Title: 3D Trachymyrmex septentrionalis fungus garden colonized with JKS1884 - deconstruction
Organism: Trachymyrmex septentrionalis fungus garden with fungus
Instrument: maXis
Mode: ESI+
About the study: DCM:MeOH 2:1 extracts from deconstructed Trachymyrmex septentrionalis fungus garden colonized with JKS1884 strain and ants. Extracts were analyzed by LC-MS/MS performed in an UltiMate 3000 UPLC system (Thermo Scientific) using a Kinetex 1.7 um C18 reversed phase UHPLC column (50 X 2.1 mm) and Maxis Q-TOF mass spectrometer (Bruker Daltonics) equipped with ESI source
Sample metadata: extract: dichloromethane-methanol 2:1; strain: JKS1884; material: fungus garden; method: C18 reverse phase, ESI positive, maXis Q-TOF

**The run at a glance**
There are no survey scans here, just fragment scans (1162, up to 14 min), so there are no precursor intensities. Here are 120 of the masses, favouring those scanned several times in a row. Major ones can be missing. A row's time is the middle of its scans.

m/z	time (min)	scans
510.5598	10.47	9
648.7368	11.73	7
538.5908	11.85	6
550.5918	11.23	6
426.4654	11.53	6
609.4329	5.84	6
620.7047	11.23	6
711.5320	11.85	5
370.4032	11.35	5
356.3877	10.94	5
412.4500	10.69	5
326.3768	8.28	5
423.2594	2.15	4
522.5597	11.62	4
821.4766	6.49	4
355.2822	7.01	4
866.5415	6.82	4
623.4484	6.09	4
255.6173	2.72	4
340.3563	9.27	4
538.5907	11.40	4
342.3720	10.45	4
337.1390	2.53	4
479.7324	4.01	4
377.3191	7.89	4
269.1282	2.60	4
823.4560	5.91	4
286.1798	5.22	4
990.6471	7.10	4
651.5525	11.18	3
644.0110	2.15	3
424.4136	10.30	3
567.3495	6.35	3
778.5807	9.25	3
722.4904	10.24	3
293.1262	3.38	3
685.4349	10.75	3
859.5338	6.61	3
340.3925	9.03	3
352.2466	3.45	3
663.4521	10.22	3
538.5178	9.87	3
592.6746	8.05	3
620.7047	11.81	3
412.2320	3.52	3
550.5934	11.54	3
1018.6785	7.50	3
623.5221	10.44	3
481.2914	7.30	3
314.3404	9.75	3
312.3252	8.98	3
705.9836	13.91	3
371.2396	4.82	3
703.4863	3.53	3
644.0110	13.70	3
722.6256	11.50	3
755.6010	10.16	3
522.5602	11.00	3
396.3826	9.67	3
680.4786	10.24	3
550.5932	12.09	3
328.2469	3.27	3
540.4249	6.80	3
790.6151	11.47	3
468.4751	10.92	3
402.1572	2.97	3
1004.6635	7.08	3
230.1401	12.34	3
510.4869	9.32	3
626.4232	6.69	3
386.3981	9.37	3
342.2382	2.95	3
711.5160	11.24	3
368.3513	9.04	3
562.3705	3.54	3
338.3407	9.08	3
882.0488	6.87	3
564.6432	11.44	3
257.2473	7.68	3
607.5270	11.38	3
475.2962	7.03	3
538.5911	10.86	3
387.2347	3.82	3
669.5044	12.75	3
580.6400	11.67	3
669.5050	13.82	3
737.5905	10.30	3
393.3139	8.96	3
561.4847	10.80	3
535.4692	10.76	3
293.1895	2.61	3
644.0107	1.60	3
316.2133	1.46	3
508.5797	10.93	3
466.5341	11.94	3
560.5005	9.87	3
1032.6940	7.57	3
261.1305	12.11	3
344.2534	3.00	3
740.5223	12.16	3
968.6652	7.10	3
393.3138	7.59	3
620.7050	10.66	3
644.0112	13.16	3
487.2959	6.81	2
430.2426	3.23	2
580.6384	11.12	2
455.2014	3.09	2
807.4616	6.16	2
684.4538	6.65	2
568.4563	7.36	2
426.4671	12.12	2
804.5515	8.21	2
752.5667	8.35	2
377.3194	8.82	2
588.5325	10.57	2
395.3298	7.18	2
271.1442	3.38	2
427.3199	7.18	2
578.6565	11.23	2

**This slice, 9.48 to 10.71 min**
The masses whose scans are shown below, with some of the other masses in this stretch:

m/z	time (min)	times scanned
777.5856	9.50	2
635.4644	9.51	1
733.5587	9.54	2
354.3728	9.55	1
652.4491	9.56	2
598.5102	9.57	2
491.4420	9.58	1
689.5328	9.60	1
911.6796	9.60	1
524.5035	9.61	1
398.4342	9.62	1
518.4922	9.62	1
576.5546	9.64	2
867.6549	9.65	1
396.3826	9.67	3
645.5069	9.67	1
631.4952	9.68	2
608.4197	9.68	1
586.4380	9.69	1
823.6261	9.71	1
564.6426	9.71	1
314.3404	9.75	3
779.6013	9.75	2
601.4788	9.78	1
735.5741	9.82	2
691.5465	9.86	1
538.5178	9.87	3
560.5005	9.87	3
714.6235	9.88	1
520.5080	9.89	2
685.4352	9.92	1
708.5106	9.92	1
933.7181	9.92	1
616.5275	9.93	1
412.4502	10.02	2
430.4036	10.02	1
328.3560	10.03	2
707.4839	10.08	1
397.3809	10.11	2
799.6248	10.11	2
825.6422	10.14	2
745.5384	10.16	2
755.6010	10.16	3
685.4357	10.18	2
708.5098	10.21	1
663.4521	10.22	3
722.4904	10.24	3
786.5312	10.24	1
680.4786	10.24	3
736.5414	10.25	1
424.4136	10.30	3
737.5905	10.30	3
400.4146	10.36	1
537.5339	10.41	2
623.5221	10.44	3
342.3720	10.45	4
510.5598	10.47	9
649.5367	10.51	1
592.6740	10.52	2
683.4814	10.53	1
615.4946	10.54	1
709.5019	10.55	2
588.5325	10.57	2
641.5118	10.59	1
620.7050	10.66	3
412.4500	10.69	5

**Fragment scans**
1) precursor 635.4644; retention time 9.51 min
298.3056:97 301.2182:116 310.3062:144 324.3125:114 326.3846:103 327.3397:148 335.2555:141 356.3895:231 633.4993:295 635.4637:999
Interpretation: No confident formula. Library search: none.

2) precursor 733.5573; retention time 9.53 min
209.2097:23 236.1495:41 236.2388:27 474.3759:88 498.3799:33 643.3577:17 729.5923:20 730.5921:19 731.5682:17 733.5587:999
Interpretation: Ion formula probably C42H78NaO8+. This ion alone may not settle the call.

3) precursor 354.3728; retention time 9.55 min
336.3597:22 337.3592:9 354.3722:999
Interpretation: Ion formula probably C23H48NO+. This scan alone may not settle the call.

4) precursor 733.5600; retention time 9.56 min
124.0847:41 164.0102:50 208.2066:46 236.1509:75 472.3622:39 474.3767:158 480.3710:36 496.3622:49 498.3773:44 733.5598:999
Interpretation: Ion formula probably C42H78NaO8+. This ion alone may not settle the call.

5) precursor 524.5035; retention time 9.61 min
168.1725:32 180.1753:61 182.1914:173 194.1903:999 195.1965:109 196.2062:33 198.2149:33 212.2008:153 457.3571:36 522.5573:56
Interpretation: Candidate ion formulas, none certain: C33H66NO3+ 0.42. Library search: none.

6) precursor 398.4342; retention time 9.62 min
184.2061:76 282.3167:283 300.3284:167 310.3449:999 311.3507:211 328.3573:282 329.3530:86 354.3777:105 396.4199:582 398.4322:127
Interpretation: Ion formula probably C26H56NO+. This scan alone may not settle the call.

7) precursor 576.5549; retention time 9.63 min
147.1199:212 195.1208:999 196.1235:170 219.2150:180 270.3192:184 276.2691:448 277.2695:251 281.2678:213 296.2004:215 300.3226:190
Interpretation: No confident formula. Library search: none.

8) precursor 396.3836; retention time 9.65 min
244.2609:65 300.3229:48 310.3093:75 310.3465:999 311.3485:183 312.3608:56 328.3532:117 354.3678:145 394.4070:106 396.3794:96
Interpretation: Ion formula probably C25H50NO2+. This scan alone may not settle the call. (p = 0.86).
Peak formulas, by exact mass: 396.3794 C25H50NO2+ precursor | 312.3608 C21H46N+ (C4H4O2 lost) | 310.3465 C21H44N+ (C4H6O2 lost) | 310.3093 C20H40NO+ (C5H10O lost)

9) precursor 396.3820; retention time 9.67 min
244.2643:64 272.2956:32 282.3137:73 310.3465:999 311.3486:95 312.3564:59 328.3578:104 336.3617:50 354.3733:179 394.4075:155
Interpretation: Ion formula probably C25H50NO2+. (p = 0.64).
Peak formulas, by exact mass: 354.3733 C23H48NO+ (C2H2O lost) | 336.3617 C23H46N+ (C2H4O2 lost) | 328.3578 C21H46NO+ (C4H4O lost) | 310.3465 C21H44N+ (C4H6O2 lost) | 244.2643 C15H34NO+ (C10H16O lost)

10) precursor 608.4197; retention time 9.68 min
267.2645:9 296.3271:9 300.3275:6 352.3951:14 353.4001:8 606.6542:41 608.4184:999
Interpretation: Ion formula probably C36H60NNaO3P+. This ion alone may not settle the call.

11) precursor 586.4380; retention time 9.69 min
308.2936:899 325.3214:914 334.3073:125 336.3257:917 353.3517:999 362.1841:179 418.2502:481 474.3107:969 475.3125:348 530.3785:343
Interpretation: Ion formula probably C36H61NO3P+. This scan alone may not settle the call.

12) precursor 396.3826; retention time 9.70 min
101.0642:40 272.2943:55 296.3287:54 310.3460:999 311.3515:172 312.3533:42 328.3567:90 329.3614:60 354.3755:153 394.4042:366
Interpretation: Ion formula probably C25H50NO2+. This scan alone may not settle the call. (p = 0.86).
Peak formulas, by exact mass: 328.3567 C21H46NO+ (C4H4O lost) | 310.3460 C21H44N+ (C4H6O2 lost) | 272.2943 C17H38NO+ (C8H12O lost)

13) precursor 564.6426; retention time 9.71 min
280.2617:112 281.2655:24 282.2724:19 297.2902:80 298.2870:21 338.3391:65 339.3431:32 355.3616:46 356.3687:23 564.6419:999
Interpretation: Ion formula probably C39H82N+. This scan alone may not settle the call.

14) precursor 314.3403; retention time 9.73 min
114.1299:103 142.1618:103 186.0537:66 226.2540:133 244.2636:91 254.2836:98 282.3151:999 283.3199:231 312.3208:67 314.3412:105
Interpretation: Neutral losses: CH4O to 282.3151. Candidate ion formulas, none certain: C20H44NO+ 0.37. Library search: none.

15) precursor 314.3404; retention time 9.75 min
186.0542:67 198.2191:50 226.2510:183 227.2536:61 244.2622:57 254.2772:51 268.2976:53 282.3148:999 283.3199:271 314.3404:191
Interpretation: Neutral losses: CH4O to 282.3148. Candidate ion formulas, none certain: C20H44NO+ 0.14. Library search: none.

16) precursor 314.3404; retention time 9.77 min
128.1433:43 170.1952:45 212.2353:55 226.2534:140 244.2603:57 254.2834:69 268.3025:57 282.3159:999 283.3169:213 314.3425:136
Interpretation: Candidate ion formulas, none certain: C20H44NO+ 0.48. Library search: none.

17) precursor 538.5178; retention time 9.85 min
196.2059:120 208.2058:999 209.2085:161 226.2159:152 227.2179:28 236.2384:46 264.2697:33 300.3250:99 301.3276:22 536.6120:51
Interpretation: A weak lead: Cer 34:1;O2, C34H67NO3, [M+H]+. (p = 0.68).
Peak formulas, by exact mass: 300.3250 C19H42NO+ | 236.2384 C16H30N+ | 226.2159 C14H28NO+ | 208.2058 C14H26N+ | 196.2059 C13H26N+

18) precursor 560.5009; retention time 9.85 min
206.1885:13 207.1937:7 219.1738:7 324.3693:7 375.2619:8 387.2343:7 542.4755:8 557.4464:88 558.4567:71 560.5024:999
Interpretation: Elutes with scan 17, and together they fit one molecule, C34H67NO3, as [M+H]+ there and [M+Na]+ here. So this ion is probably C34H67NNaO3+.

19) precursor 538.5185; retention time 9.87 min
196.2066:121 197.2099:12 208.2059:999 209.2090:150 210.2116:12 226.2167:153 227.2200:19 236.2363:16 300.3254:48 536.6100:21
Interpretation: A weak lead: Cer 34:1;O2, C34H67NO3, [M+H]+. (p = 0.69).
Peak formulas, by exact mass: 300.3254 C19H42NO+ | 226.2167 C14H28NO+ | 208.2059 C14H26N+ | 196.2066 C13H26N+

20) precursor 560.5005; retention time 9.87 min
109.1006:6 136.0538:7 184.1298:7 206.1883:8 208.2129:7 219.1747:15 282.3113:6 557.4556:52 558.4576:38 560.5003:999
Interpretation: Comes out with scan 17, and together they fit one molecule, C34H67NO3, as [M+H]+ there and [M+Na]+ here. That would make the ion C34H67NNaO3+.

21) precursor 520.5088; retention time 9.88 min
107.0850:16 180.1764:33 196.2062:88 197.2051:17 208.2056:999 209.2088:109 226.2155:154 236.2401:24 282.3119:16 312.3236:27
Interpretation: Probably Cer 34:1;O2, C34H67NO3, as [M+H-H2O]+. (p = 0.78).
Peak formulas, by exact mass: 226.2155 C14H28NO+ | 208.2056 C14H26N+ | 196.2062 C13H26N+

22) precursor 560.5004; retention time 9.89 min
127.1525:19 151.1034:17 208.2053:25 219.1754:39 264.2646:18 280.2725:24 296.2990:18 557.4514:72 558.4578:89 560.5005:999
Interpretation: Elutes with scan 17, and the two masses fit one molecule, C34H67NO3, as [M+H]+ there and [M+Na]+ here. So this ion is probably C34H67NNaO3+.

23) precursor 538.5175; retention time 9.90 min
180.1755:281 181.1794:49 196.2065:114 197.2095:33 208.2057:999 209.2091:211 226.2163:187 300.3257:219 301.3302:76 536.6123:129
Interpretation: A weak lead: Cer 34:1;O2, C34H67NO3, [M+H]+. (p = 0.66).
Peak formulas, by exact mass: 300.3257 C19H42NO+ | 226.2163 C14H28NO+ | 208.2057 C14H26N+ | 196.2065 C13H26N+ | 180.1755 C12H22N+

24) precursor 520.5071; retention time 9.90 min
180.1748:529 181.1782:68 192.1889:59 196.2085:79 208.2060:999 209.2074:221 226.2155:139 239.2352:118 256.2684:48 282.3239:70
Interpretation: Ion formula probably C34H66NO2+. (p = 0.67).
Peak formulas, by exact mass: 226.2155 C14H28NO+ | 208.2060 C14H26N+ | 180.1748 C12H22N+

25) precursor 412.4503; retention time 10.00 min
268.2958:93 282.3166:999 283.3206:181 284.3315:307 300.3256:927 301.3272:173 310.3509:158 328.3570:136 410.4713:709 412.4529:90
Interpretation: Ion formula probably C27H58NO+. (p = 0.74).
Peak formulas, by exact mass: 412.4529 C27H58NO+ precursor | 328.3570 C21H46NO+ (C6H12 lost) | 300.3256 C19H42NO+ (C8H16 lost) | 284.3315 C19H42N+ (C8H16O lost) | 282.3166 C19H40N+ (C8H18O lost)

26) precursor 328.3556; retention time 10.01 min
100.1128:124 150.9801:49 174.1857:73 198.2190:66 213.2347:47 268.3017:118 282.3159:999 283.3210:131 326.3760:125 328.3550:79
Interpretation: C21H46NO+; most likely C21H45NO as [M+H]+. No structure assigned. This scan alone may not settle the call. (p = 0.84).
Peak formulas, by exact mass: 328.3550 C21H46NO+ precursor | 282.3159 C19H40N+ (C2H6O lost) | 174.1857 C10H24NO+ (C11H22 lost) | 100.1128 C6H14N+

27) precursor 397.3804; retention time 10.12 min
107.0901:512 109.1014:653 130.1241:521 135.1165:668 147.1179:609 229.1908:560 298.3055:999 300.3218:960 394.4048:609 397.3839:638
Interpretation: The ion is C29H49+. This scan alone may not settle the call.

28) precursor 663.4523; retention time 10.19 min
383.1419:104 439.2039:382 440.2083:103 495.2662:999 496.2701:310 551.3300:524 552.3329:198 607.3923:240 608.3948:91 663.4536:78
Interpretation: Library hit: Tris(2,4-di-tert-butylphenyl)phosphate; C42H63O4P; [M+H]+; CC(C)(C)c1ccc(OP(=O)(Oc2ccc(C(C)(C)C)cc2C(C)(C)C)Oc2ccc(C(C)(C)C)cc2C(C)(C)C)c(C(C)(C)C)c1.
Peak formulas, by exact mass: 663.4536 C42H64O4P+ precursor | 607.3923 C38H56O4P+ (C4H8 lost) | 551.3300 C34H48O4P+ (C8H16 lost) | 495.2662 C30H40O4P+ (C12H24 lost) | 439.2039 C26H32O4P+ | 383.1419 C22H24O4P+

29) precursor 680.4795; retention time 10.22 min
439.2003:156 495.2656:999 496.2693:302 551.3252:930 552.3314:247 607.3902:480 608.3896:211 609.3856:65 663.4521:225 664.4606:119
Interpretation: Appears at about the same time as scan 28, and the two masses fit one molecule, C42H63O4P, as [M+H]+ there and [M+NH4]+ here. That would make the ion C42H67NO4P+.
Peak formulas, by exact mass: 664.4606 C42H65O4P+• | 663.4521 C42H64O4P+ (NH3 lost) | 608.3896 C37H55NO4P+ (C5H12 lost) | 607.3902 C38H56O4P+ (C4H11N lost) | 495.2656 C30H40O4P+ (C12H27N lost)

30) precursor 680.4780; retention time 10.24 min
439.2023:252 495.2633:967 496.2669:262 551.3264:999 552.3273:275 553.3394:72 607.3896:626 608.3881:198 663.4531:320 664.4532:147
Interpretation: Elutes with scan 28, and together they fit one molecule, C42H63O4P, as [M+H]+ there and [M+NH4]+ here. [M+NH4]+ of C42H63O4P, probably Tris(2,4-di-tert-butylphenyl)phosphate, CC(C)(C)c1ccc(OP(=O)(Oc2ccc(C(C)(C)C)cc2C(C)(C)C)Oc2ccc(C(C)(C)C)cc2C(C)(C)C)c(C(C)(C)C)c1. (p = 0.80).
Ranked candidates for C42H63O4P [M+NH4]+: Tris(2,4-di-tert-butylphenyl)phosphate, CC(C)(C)c1ccc(OP(=O)(Oc2ccc(C(C)(C)C)cc2C(C)(C)C)Oc2ccc(C(C)(C)C)cc2C(C)(C)C)c(C(C)(C)C)c1 (80%) | other (20%)
Peak formulas, by exact mass: 663.4531 C42H64O4P+ (NH3 lost) | 608.3881 C37H55NO4P+ (C5H12 lost) | 607.3896 C38H56O4P+ (C4H11N lost) | 551.3264 C34H48O4P+ (C8H19N lost) | 495.2633 C30H40O4P+ (C12H27N lost) | 439.2023 C26H32O4P+

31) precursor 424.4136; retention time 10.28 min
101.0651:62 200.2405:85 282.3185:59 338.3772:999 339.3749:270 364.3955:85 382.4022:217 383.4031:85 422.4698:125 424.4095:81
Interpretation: Ion formula probably C27H54NO2+. This scan alone may not settle the call. (p = 0.70).
Peak formulas, by exact mass: 382.4022 C25H52NO+ (C2H2O lost) | 364.3955 C25H50N+ (C2H4O2 lost) | 338.3772 C23H48N+ (C4H6O2 lost)

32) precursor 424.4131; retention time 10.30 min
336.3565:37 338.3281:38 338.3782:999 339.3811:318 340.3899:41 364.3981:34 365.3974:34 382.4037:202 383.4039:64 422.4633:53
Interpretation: Ion formula probably C27H54NO2+. This scan alone may not settle the call. (p = 0.68).
Peak formulas, by exact mass: 382.4037 C25H52NO+ (C2H2O lost) | 338.3782 C23H48N+ (C4H6O2 lost)

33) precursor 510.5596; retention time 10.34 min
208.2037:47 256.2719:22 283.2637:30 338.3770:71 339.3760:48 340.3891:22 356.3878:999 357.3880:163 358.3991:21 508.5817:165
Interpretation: Ion formula probably C34H72NO+. This scan alone may not settle the call. (p = 0.71).
Peak formulas, by exact mass: 356.3878 C23H50NO+ (C11H22 lost) | 338.3770 C23H48N+ (C11H24O lost)

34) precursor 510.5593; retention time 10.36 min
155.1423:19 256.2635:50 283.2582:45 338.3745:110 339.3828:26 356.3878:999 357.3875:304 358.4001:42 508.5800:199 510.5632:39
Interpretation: Ion formula probably C34H72NO+. This scan alone may not settle the call. (p = 0.71).
Peak formulas, by exact mass: 510.5632 C34H72NO+ precursor | 356.3878 C23H50NO+ (C11H22 lost) | 256.2635 C16H34NO+

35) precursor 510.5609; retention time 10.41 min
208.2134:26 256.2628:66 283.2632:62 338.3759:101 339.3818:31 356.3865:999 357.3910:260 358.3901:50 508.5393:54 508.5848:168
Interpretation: The ion is C34H72NO+. This scan alone may not settle the call.

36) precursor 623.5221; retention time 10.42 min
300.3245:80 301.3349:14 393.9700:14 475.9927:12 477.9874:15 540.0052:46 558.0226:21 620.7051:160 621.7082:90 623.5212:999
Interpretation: Likely inorganic or metal-containing ion. This scan alone may not settle the call. (p = 0.78)

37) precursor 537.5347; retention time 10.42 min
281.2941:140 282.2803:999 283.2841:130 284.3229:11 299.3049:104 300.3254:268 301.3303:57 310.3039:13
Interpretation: Tentatively N-[2-(hexadecanoylamino)ethyl]hexadecanamide, CCCCCCCCCCCCCCCC(=O)NCCNC(=O)CCCCCCCCCCCCCCC or a related isomer (C34H68N2O2, [M+H]+). (p = 0.66).
Peak formulas, by exact mass: 300.3254 C19H42NO+ | 299.3049 C18H39N2O+ | 282.2803 C18H36NO+ | 281.2941 C18H37N2+

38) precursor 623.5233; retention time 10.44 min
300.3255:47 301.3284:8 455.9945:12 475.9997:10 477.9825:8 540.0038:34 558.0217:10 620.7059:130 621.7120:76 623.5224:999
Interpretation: Likely inorganic or metal-containing ion. (p = 0.80)

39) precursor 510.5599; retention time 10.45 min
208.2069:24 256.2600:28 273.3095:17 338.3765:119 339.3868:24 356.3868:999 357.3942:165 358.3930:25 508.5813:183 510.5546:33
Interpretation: The ion is C34H72NO+. This scan alone may not settle the call. (p = 0.93).
Peak formulas, by exact mass: 356.3868 C23H50NO+ (C11H22 lost) | 338.3765 C23H48N+ (C11H24O lost)

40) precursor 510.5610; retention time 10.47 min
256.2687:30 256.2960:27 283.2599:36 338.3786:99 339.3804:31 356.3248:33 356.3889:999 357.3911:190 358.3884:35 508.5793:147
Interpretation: The ion is C34H72NO+. This scan alone may not settle the call. (p = 0.92).
Peak formulas, by exact mass: 356.3889 C23H50NO+ (C11H22 lost) | 338.3786 C23H48N+ (C11H24O lost)

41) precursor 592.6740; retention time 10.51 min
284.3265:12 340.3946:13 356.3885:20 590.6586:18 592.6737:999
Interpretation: Ion formula probably C41H86N+.

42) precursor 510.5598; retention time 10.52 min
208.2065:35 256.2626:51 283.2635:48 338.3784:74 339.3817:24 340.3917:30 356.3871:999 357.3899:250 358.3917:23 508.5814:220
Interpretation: The ion is C34H72NO+. This scan alone may not settle the call. (p = 0.94).
Peak formulas, by exact mass: 356.3871 C23H50NO+ (C11H22 lost) | 338.3784 C23H48N+ (C11H24O lost) | 256.2626 C16H34NO+

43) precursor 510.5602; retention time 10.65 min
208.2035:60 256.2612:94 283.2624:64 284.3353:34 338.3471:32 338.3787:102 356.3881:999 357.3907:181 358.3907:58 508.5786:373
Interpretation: The ion is C34H72NO+. This scan alone may not settle the call. (p = 0.94).
Peak formulas, by exact mass: 356.3881 C23H50NO+ (C11H22 lost) | 338.3787 C23H48N+ (C11H24O lost)

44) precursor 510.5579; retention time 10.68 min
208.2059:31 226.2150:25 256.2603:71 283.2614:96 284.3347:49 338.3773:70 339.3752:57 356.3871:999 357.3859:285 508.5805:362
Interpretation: Ion formula probably C34H72NO+. This scan alone may not settle the call. (p = 0.88).
Peak formulas, by exact mass: 356.3871 C23H50NO+ (C11H22 lost) | 338.3773 C23H48N+ (C11H24O lost)

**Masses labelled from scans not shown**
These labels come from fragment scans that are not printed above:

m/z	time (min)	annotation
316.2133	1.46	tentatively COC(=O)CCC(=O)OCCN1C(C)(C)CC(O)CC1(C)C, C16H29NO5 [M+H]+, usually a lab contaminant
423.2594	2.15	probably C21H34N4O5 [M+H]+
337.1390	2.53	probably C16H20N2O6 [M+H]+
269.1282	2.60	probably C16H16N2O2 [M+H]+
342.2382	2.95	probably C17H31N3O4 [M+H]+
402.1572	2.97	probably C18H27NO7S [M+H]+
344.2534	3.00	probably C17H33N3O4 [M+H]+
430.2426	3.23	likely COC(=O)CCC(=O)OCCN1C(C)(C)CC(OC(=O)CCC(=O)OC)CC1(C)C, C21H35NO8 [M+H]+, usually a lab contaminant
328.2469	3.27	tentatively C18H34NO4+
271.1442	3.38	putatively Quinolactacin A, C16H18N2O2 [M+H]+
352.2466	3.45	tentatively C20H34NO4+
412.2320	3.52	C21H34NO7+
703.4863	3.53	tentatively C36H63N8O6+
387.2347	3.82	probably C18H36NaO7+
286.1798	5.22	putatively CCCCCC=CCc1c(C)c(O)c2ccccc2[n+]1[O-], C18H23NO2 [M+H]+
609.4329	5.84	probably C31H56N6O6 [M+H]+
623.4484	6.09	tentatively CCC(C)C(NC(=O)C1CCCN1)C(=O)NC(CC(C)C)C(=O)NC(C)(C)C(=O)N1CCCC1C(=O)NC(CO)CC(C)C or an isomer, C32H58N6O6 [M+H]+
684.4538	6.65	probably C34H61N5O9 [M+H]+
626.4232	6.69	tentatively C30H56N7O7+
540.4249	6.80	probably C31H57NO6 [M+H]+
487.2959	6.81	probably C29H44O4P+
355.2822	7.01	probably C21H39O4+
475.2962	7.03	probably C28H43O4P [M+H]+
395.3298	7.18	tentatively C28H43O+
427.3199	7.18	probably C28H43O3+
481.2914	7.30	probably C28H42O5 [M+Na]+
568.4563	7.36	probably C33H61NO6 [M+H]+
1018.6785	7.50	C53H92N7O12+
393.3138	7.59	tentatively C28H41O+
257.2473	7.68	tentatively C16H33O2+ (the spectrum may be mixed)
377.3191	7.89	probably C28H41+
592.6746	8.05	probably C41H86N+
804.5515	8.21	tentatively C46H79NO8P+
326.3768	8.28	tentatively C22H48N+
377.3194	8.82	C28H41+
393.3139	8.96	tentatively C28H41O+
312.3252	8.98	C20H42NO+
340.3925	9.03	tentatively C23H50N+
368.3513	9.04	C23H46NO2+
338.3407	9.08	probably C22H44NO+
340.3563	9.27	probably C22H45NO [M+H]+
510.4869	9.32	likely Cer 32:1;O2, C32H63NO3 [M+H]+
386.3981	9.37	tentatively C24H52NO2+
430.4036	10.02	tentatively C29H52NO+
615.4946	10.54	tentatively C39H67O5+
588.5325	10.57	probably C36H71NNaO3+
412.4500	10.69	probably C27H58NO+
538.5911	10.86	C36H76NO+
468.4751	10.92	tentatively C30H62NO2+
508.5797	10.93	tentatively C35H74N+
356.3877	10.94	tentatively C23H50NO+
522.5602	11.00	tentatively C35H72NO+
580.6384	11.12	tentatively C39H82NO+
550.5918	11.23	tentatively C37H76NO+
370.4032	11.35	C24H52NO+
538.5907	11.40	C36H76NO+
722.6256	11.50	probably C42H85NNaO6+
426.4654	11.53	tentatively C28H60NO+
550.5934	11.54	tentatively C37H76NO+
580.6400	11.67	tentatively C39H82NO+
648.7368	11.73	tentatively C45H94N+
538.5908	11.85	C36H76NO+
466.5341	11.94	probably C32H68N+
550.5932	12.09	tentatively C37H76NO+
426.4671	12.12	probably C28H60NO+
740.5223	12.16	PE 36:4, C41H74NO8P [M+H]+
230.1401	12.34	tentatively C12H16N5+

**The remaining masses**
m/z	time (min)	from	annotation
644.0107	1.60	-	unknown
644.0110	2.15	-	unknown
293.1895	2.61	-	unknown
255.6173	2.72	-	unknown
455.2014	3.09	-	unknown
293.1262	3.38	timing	probably [M+Na]+ of the molecule that gives 271.1442 (putatively Quinolactacin A)
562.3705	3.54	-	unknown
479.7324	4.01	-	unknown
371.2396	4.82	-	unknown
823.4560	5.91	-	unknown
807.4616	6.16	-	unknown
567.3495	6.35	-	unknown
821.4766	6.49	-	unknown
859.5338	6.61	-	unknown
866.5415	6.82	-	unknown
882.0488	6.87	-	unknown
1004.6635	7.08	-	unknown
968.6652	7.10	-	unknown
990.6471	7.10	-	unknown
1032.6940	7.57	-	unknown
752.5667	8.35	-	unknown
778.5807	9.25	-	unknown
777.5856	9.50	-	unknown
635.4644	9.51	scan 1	unknown
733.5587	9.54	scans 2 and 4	tentatively C42H78NaO8+
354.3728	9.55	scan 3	tentatively C23H48NO+
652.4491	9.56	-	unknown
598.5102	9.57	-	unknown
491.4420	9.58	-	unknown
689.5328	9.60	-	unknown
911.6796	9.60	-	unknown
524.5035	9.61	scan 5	unknown
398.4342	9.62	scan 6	tentatively C26H56NO+
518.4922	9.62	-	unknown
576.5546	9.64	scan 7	unknown
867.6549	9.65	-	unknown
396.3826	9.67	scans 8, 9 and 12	tentatively C25H50NO2+
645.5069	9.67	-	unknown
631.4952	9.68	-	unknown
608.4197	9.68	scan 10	tentatively C36H60NNaO3P+
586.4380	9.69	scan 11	tentatively C36H61NO3P+
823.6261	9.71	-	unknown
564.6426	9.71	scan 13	tentatively C39H82N+
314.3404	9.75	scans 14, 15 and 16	unknown
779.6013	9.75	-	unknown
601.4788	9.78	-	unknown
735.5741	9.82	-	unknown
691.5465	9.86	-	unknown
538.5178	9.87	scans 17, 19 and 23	tentatively Cer 34:1;O2, C34H67NO3 [M+H]+
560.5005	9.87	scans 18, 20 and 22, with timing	probably [M+Na]+ of the molecule that gives 538.5178 (tentatively Cer 34:1;O2)
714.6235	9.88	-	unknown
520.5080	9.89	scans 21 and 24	likely Cer 34:1;O2, C34H67NO3 [M+H-H2O]+
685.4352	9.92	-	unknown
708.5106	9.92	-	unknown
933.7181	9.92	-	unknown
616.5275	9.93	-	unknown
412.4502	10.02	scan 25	tentatively C27H58NO+
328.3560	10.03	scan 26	probably C21H45NO [M+H]+
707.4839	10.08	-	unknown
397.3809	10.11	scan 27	probably C29H49+
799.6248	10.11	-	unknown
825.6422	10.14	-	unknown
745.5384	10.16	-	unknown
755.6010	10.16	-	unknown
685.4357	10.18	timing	probably [M+Na]+ of the molecule that gives 663.4521 (putatively Tris(2,4-di-tert-butylphenyl)phosphate), usually a lab contaminant
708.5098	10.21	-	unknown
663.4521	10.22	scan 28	putatively Tris(2,4-di-tert-butylphenyl)phosphate, C42H63O4P [M+H]+, usually a lab contaminant
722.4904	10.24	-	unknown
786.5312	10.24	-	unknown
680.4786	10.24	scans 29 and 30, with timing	probably [M+NH4]+ of the molecule that gives 663.4521 (putatively Tris(2,4-di-tert-butylphenyl)phosphate), usually a lab contaminant
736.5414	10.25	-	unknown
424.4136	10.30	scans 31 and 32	tentatively C27H54NO2+
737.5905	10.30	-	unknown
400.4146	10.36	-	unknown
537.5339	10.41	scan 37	tentatively N-[2-(hexadecanoylamino)ethyl]hexadecanamide or an isomer, C34H68N2O2 [M+H]+, usually a lab contaminant
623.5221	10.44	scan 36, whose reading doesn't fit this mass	unknown
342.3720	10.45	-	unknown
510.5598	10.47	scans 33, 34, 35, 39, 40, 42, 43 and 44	tentatively C34H72NO+
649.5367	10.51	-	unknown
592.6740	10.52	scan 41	tentatively C41H86N+
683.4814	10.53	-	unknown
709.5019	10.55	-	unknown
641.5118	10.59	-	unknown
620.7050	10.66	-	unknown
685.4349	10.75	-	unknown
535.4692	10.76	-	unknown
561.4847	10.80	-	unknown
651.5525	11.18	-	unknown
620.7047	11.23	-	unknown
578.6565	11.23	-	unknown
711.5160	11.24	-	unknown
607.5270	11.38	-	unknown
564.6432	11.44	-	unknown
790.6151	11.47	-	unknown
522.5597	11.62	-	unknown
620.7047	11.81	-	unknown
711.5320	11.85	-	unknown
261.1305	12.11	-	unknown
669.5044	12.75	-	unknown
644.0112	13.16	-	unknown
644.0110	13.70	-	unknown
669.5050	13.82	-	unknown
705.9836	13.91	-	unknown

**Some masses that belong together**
- At 3.38 min, 2 masses probably come from one molecule, putatively Quinolactacin A (C16H18N2O2): 271.1442 [M+H]+ and 293.1262 [M+Na]+.
- At 9.87 min, 2 masses probably come from one molecule, tentatively Cer 34:1;O2 (C34H67NO3): 538.5178 [M+H]+ and 560.5005 [M+Na]+.
- At 10.22 min, 3 masses probably come from one molecule, putatively Tris(2,4-di-tert-butylphenyl)phosphate (C42H63O4P), usually a lab contaminant: 663.4521 [M+H]+, 685.4357 [M+Na]+ and 680.4786 [M+NH4]+.